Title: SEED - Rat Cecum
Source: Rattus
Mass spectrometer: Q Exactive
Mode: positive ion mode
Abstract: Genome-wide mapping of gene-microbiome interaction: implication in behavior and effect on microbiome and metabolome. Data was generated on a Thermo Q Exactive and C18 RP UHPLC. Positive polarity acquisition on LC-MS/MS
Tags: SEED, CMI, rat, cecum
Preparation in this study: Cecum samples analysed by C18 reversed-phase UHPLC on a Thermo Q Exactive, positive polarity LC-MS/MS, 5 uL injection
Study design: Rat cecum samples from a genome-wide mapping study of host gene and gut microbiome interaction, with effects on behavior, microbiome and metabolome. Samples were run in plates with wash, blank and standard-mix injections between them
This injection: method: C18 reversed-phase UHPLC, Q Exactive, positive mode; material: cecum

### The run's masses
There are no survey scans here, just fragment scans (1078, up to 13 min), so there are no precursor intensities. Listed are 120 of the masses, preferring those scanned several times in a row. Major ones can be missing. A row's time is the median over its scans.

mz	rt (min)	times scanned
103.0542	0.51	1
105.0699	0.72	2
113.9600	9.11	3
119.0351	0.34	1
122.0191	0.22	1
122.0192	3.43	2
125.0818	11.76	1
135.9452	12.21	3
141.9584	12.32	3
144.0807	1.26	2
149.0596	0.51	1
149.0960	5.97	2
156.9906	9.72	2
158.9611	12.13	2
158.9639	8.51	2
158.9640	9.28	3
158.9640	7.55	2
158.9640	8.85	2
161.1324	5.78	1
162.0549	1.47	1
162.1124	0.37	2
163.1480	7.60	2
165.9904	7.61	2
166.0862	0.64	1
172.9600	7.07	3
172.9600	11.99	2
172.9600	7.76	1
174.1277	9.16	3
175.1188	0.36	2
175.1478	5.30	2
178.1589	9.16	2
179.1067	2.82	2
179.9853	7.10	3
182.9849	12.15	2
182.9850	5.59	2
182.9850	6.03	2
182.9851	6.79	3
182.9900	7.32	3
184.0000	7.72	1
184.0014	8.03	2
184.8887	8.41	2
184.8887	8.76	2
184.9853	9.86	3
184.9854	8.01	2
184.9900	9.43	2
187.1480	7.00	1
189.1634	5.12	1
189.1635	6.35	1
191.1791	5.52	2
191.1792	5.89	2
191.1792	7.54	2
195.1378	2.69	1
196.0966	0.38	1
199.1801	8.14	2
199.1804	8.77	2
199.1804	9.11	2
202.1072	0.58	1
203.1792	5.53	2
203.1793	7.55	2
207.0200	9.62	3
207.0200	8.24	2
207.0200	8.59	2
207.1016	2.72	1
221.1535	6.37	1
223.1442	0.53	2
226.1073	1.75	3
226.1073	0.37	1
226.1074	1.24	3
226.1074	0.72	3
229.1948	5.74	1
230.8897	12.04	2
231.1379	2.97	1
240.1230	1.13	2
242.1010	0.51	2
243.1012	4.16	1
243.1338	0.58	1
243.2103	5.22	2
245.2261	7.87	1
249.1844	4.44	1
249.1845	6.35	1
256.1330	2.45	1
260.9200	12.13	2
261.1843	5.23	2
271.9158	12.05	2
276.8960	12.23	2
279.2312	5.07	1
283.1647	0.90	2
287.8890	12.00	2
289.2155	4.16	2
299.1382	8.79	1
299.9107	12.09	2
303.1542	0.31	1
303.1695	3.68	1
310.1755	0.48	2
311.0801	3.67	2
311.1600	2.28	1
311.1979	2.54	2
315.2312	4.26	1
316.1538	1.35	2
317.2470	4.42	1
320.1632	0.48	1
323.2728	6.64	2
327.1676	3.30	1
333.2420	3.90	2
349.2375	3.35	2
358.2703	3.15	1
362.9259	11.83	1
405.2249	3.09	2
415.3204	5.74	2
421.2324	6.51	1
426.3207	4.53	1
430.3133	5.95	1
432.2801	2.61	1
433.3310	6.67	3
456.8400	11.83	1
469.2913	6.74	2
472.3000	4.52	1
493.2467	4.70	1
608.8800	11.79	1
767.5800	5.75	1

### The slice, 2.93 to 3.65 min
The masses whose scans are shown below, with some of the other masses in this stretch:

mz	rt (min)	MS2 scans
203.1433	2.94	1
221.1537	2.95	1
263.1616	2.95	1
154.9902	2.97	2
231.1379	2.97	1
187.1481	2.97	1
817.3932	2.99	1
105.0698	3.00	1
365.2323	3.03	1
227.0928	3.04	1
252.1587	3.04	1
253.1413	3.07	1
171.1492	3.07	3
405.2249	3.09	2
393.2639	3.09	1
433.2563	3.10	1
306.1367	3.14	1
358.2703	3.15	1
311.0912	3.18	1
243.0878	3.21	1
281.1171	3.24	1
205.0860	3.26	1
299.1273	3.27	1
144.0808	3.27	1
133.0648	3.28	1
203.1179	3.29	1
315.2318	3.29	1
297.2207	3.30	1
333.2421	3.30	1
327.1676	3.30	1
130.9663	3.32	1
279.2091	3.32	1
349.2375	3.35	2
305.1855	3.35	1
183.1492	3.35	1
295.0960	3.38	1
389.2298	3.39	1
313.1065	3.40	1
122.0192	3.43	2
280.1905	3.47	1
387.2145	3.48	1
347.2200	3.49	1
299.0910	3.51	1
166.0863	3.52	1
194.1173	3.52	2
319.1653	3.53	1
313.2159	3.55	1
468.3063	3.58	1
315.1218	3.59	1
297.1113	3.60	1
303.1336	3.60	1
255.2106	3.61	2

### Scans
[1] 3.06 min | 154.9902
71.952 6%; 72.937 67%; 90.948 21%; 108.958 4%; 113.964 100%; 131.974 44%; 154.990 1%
Likely inorganic or metal-containing ion.

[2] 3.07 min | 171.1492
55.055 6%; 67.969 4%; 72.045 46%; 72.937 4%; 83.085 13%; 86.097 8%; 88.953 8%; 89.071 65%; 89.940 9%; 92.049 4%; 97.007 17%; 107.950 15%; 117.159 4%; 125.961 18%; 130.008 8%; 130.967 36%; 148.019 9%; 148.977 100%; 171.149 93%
Best ion formula, uncertain: C9H19N2O+.

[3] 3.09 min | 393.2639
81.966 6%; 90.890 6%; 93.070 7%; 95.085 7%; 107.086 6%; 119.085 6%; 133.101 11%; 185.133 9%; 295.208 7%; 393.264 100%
Best ion formula, uncertain: C23H37O5+. This scan alone may not settle the call.
Peak formulas, by exact mass: 93.070 C7H9+; 95.085 C7H11+; 107.086 C8H11+; 119.085 C9H11+; 133.101 C10H13+; 185.133 C14H17+; 393.264 C23H37O5+ (precursor)
Structure candidates for C23H36O5 [M+H]+, most likely first: 0.10 CC12CCC(O)CC1CCC1C2CCC2(C)C1CCC21OCOC12COCO2; 0.06 CC12CCC3C(CCC4CC5(CCC43CO)OCCO5)C1CCC21COCO1; 0.05 CC(CCC(=O)O)C1CCC2C(C=O)C(C3(C)CCC(O)CC3=O)CCC12C; 0.79 not listed

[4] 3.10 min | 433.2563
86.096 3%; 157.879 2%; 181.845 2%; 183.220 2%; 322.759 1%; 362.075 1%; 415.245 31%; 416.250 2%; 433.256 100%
Tentatively ornoprostil, CCCCC(C)CC(O)C=CC1C(O)CC(=O)C1CC(=O)CCCCC(=O)OC (C23H38O6, [M+Na]+).
Peak formulas, by exact mass: 415.245 C23H36NaO5+ loss of H2O; 433.256 C23H38NaO6+ (precursor)
Structure candidates for C23H38O6 [M+Na]+, most likely first: 0.53 ornoprostil, CCCCC(C)CC(O)C=CC1C(O)CC(=O)C1CC(=O)CCCCC(=O)OC; 0.47 not listed

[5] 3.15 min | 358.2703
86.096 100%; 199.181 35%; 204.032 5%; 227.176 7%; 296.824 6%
Ion C18H36N3O4+, likely [M+H]+ of C18H35N3O4; structure open.
Peak formulas, by exact mass: 86.096 C5H12N+; 199.181 C11H23N2O+; 227.176 C12H23N2O2+
Structure candidates for C18H35N3O4 [M+H]+, most likely first: 0.15 Leu-leu-leu, CC(C)CC(N)C(=O)NC(CC(C)C)C(=O)NC(CC(C)C)C(=O)O; 0.04 Ile-Ile-Ile, CCC(C)C(N)C(=O)NC(C(=O)NC(C(=O)O)C(C)CC)C(C)CC; 0.81 not listed

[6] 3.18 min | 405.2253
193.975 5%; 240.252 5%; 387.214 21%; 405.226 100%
Ion C21H34NaO6+, likely [M+Na]+ of C21H34O6; structure open. This scan alone may not settle the call.
Peak formulas, by exact mass: 387.214 C21H32NaO5+ loss of H2O; 405.226 C21H34NaO6+ (precursor)
Structure candidates for C21H34O6 [M+Na]+, most likely first: 0.13 Sarcostin, CC(O)C1(O)CCC2(O)C3(O)CC=C4CC(O)CCC4(C)C3CC(O)C12C; 0.03 CC(O)C1(O)CCC2(O)C3CC=C4CC(O)CCC4(C)C3C(O)C2(O)C1C; 0.84 not listed

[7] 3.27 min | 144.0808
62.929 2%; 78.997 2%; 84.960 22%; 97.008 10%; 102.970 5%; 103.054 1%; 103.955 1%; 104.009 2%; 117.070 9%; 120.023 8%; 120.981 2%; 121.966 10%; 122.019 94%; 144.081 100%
The ion is C10H10N+. May be an in-source fragment. Much of the strong signal is not assigned to this ion.

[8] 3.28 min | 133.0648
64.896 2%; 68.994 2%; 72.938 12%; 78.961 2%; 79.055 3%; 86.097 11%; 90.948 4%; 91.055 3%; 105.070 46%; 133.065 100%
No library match. No formula scored well. Losses from the precursor: CO to 105.070. Small ions: 105.070 C8H9+, 91.055 C7H7+, 86.097 C5H12N+, 79.055 C6H7+. Often a marker: 86.097 (leucine or isoleucine immonium); isomers are possible.

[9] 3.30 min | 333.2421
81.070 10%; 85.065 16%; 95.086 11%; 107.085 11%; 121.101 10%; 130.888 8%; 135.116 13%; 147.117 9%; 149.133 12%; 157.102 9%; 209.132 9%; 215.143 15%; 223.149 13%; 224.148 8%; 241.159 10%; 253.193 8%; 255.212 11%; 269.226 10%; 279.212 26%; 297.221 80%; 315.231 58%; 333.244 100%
Tentatively Alfaxalone, CC(=O)C1CCC2C3CCC4CC(O)CCC4(C)C3C(=O)CC12C or a related isomer (C21H32O3, [M+H]+). Likely class: Steroids and steroid derivatives.
Peak formulas, by exact mass: 81.070 C6H9+; 85.065 C5H9O+; 95.086 C7H11+; 107.085 C8H11+; 121.101 C9H13+; 135.116 C10H15+; 147.117 C11H15+; 149.133 C11H17+; 157.102 C12H13+; 215.143 C15H19O+; 269.226 C20H29+ loss of CH2O2 + H2O; 297.221 C21H29O+ loss of 2 H2O; 315.231 C21H31O2+ loss of H2O; 333.244 C21H33O3+ (precursor)
Structure candidates for C21H32O3 [M+H]+, most likely first: 0.45 Alfaxalone, CC(=O)C1CCC2C3CCC4CC(O)CCC4(C)C3C(=O)CC12C; 0.07 CC(=O)C1CCC2C3CCC4CC(O)CCC4(C)C3C3OC3C12C; 0.05 CC(=O)C1CCC2C3CCC4CC(O)CCC4(C)C34OC4CC12C; 0.05 CC1OC2C(=O)C3C(CCC4CC(O)CCC43C)C3CCC1C23C; 0.05 CC(=O)C1CCC2C3CCC4CCC(O)CC4(C)C3C(=O)CC12C; 0.33 not listed

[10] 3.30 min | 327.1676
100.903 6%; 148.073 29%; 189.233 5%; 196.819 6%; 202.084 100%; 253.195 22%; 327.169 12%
Best ion formula, uncertain: C17H24N2NaO3+.
Peak formulas, by exact mass: 148.073 C7H11NNaO+; 202.084 C10H13NNaO2+; 327.169 C17H24N2NaO3+ (precursor)

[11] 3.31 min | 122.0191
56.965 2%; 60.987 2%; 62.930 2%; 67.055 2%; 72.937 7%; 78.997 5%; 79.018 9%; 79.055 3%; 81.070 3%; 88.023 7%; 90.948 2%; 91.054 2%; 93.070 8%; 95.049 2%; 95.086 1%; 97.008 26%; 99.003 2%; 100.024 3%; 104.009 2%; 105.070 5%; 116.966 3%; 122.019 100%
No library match. No formula scored well.

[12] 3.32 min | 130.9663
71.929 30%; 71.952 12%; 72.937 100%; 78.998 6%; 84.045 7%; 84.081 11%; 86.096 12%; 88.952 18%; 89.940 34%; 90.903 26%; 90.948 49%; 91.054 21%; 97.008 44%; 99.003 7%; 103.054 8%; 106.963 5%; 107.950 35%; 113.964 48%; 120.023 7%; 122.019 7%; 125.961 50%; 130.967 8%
Likely inorganic or metal-containing ion.

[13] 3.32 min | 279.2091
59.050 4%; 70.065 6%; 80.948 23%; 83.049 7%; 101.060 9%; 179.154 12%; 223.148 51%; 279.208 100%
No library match. No formula scored well. Small ions: 70.065 C4H8N+.

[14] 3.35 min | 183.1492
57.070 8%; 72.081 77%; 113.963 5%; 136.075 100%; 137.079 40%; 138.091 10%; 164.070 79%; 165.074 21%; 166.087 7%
The ion is C10H19N2O+. Much of the strong signal is not assigned to this ion.

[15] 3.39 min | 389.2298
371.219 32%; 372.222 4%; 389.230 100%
Tentatively Arbaprostil, CCCCCC(C)(O)C=CC1C(O)CC(=O)C1CC=CCCCC(=O)O (C21H34O5, [M+Na]+). Likely class: Fatty Acyls.
Peak formulas, by exact mass: 371.219 C21H32NaO4+ loss of H2O; 389.230 C21H34NaO5+ (precursor)
Structure candidates for C21H34O5 [M+Na]+, most likely first: 0.65 Arbaprostil, CCCCCC(C)(O)C=CC1C(O)CC(=O)C1CC=CCCCC(=O)O; 0.04 Prostaglandin E2 methyl ester, CCCCCC(O)C=CC1C(O)CC(=O)C1CC=CCCCC(=O)OC; 0.03 CCCCCC(O)C=CC1C(CCCCCCC(=O)O)=C(C=O)CC1O; 0.28 not listed

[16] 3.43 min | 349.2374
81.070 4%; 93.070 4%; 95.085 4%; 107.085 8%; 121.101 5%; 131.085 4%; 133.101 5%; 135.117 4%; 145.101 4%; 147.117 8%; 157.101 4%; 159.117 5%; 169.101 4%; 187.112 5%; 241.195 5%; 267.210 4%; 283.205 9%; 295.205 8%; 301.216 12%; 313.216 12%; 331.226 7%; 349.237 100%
Tentatively Alfadolone, CC12CC(=O)C3C(CCC4CC(O)CCC43C)C1CCC2C(=O)CO (C21H32O4, [M+H]+). Likely class: Steroids and steroid derivatives.
Peak formulas, by exact mass: 81.070 C6H9+; 93.070 C7H9+; 95.085 C7H11+; 107.085 C8H11+; 121.101 C9H13+; 131.085 C10H11+; 133.101 C10H13+; 135.117 C10H15+; 145.101 C11H13+; 147.117 C11H15+; 157.101 C12H13+; 159.117 C12H15+; 169.101 C13H13+; 187.112 C13H15O+; 241.195 C18H25+; 267.210 C20H27+; 283.205 C20H27O+; 295.205 C21H27O+ loss of 3 H2O; 301.216 C20H29O2+ loss of CH4O2; 313.216 C21H29O2+ loss of 2 H2O; 331.226 C21H31O3+ loss of H2O; 349.237 C21H33O4+ (precursor)
Structure candidates for C21H32O4 [M+H]+, most likely first: 0.61 Alfadolone, CC12CC(=O)C3C(CCC4CC(O)CCC43C)C1CCC2C(=O)CO; 0.07 CC(=O)C1(O)CCC2C3CCC4CC(O)CCC4(C)C3C(=O)CC21C; 0.05 CC12CCCCC1CCC1C2C2CC3(C(O)O2)C(C(=O)CO)CCC13; 0.04 CC12CCC(O)CC1CCC1C2C(=O)CC2(C)C1CCC(=O)C2(C)O; 0.23 not listed

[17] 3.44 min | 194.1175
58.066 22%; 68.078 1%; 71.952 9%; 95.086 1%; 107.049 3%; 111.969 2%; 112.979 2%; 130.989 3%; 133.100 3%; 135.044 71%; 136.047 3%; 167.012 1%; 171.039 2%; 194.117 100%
Tentatively (4-carboxyphenyl)methyl-trimethylazanium, C[N+](C)(C)Cc1ccc(C(=O)O)cc1 (C11H16NO2, [M]+).
Peak formulas, by exact mass: 58.066 C3H8N+; 107.049 C7H7O+ loss of C4H9NO; 135.044 C8H7O2+ loss of C3H9N; 194.117 C11H16NO2+ (precursor)
Structure candidates for C11H16NO2 [M]+, most likely first: 0.57 (4-carboxyphenyl)methyl-trimethylazanium, C[N+](C)(C)Cc1ccc(C(=O)O)cc1; 0.06 (3-carboxyphenyl)methyl-trimethylazanium, C[N+](C)(C)Cc1cccc(C(=O)O)c1; 0.37 not listed

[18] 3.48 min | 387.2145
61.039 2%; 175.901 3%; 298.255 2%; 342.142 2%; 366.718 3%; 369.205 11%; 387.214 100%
Best ion formula, uncertain: C21H32NaO5+.

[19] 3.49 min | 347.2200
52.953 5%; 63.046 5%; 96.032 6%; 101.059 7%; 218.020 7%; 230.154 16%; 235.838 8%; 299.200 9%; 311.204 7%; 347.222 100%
The ion is C21H31O4+. This scan alone may not settle the call.

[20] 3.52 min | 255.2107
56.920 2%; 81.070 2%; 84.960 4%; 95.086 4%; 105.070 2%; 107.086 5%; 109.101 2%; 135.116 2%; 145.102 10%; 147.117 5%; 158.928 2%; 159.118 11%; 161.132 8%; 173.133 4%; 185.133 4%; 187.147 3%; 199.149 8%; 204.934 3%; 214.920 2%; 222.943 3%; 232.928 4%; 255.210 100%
Tentatively androst-5-en-3beta,17beta-diol, CC12CCC(O)CC1=CCC1C2CCC2(C)C(O)CCC12 or a related isomer (C19H30O2, [M+H-2H2O]+). Likely class: Steroids and steroid derivatives.
Peak formulas, by exact mass: 81.070 C6H9+; 95.086 C7H11+; 105.070 C8H9+; 107.086 C8H11+; 109.101 C8H13+; 135.116 C10H15+; 145.102 C11H13+; 147.117 C11H15+; 159.118 C12H15+ loss of C7H12; 161.132 C12H17+ loss of C7H10; 173.133 C13H17+ loss of C6H10; 185.133 C14H17+ loss of C5H10; 255.210 C19H27+ (precursor)
Structure candidates for C19H30O2 [M+H-2H2O]+, most likely first: 0.38 androst-5-en-3beta,17beta-diol, CC12CCC(O)CC1=CCC1C2CCC2(C)C(O)CCC12; 0.13 CC12C=CCC1C1C(O)CC3CC(O)CCC3(C)C1CC2; 0.05 Cetadiol, CC12CCC3C(CC=C4CC(O)CCC43C)C1CC(O)C2; 0.44 not listed

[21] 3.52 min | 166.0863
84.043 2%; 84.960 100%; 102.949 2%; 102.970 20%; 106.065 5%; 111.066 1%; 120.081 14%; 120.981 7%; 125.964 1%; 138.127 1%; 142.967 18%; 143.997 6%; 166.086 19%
The ion is C9H12NO2+. Much of the strong signal is not assigned to this ion.

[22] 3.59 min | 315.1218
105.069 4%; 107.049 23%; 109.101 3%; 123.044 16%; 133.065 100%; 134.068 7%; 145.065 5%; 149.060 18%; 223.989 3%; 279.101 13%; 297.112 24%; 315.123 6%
Ion C18H19O5+, likely [M+H]+ of C18H18O5; structure open. Likely class: Furanoid lignans.
Peak formulas, by exact mass: 107.049 C7H7O+; 123.044 C7H7O2+; 133.065 C9H9O+; 145.065 C10H9O+; 149.060 C9H9O2+; 279.101 C18H15O3+ loss of 2 H2O; 297.112 C18H17O4+ loss of H2O; 315.123 C18H19O5+ (precursor)
Structure candidates for C18H18O5 [M+H]+, most likely first: 0.26 5-Hydroxyenterolactone, O=C1OCC(Cc2cccc(O)c2)C1Cc1cc(O)cc(O)c1; 0.10 4'-Hydroxyenterolactone, O=C1OCC(Cc2ccc(O)c(O)c2)C1Cc1cccc(O)c1; 0.08 4-Hydroxyenterolactone, O=C1OCC(Cc2cccc(O)c2)C1Cc1ccc(O)c(O)c1; 0.04 6'-Hydroxyenterolactone, O=C1OCC(Cc2cc(O)ccc2O)C1Cc1cccc(O)c1; 0.04 6-Hydroxyenterolactone, O=C1OCC(Cc2cccc(O)c2)C1Cc1cc(O)ccc1O; 0.48 not listed

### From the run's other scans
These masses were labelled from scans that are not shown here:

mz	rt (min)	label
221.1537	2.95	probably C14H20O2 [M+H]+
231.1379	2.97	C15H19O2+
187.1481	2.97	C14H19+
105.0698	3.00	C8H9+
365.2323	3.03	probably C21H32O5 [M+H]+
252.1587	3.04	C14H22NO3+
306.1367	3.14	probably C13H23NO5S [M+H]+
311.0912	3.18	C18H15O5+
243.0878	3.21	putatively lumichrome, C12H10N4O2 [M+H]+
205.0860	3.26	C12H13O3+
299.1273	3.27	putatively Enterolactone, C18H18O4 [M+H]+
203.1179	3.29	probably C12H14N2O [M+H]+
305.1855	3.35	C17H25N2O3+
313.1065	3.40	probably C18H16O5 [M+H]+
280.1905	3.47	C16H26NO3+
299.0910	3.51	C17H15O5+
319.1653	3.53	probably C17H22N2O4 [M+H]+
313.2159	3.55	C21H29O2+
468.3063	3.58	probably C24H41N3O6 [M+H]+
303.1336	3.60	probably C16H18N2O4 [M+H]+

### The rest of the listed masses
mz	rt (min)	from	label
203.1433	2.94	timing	probably [M+H-H2O]+ of the molecule that gives 221.1537 (C14H20O2)
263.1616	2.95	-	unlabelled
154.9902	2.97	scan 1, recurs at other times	probably an inorganic or metal-containing ion (perhaps background, or a peak's tail)
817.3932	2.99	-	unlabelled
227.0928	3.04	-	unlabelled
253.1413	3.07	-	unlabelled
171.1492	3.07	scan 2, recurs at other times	tentatively C9H19N2O+ (perhaps background, or a peak's tail)
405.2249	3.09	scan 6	probably C21H34O6 [M+Na]+
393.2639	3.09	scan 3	tentatively C23H37O5+
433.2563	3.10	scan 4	tentatively ornoprostil, C23H38O6 [M+Na]+
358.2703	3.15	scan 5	probably C18H35N3O4 [M+H]+
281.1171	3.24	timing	probably [M+H-H2O]+ of the molecule that gives 299.1273 (putatively Enterolactone)
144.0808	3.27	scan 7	probably C10H10N+ (the spectrum may be mixed)
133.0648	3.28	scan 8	unlabelled
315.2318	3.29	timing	probably [M+H-H2O]+ of the molecule that gives 333.2421 (tentatively Alfaxalone or an isomer)
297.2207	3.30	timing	probably [M+H-2H2O]+ of the molecule that gives 333.2421 (tentatively Alfaxalone or an isomer)
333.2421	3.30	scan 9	tentatively Alfaxalone or an isomer, C21H32O3 [M+H]+
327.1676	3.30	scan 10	tentatively C17H24N2NaO3+
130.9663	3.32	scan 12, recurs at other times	probably an inorganic or metal-containing ion (perhaps background, or a peak's tail)
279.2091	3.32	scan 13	unlabelled
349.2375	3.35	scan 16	tentatively Alfadolone, C21H32O4 [M+H]+
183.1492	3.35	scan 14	probably C10H19N2O+ (the spectrum may be mixed)
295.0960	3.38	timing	probably [M+H-H2O]+ of the molecule that gives 313.1065 (C18H16O5)
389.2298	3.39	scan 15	tentatively Arbaprostil, C21H34O5 [M+Na]+
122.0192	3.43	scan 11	unlabelled
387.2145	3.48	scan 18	tentatively C21H32NaO5+
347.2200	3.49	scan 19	probably C21H31O4+
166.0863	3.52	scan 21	probably C9H12NO2+ (the spectrum may be mixed)
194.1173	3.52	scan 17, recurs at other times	tentatively (4-carboxyphenyl)methyl-trimethylazanium, C11H16NO2 [M]+, usually a lab contaminant (perhaps background, or a peak's tail)
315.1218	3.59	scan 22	probably C18H18O5 [M+H]+
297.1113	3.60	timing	probably [M+H-H2O]+ of the molecule that gives 315.1218 (C18H18O5)
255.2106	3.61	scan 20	tentatively androst-5-en-3beta,17beta-diol or an isomer, C19H30O2 [M+H-2H2O]+

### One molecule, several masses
- At 2.95 min, 2 masses probably come from one molecule, C14H20O2: 221.1537 [M+H]+ and 203.1433 [M+H-H2O]+.
- At 3.27 min, 2 masses probably come from one molecule, putatively Enterolactone (C18H18O4): 299.1273 [M+H]+ and 281.1171 [M+H-H2O]+.
- At 3.30 min, 3 masses probably come from one molecule, tentatively Alfaxalone or an isomer (C21H32O3): 333.2421 [M+H]+, 315.2318 [M+H-H2O]+ and 297.2207 [M+H-2H2O]+.
- At 3.40 min, 2 masses probably come from one molecule, C18H16O5: 313.1065 [M+H]+ and 295.0960 [M+H-H2O]+.
- At 3.59 min, 2 masses probably come from one molecule, C18H18O5: 315.1218 [M+H]+ and 297.1113 [M+H-H2O]+.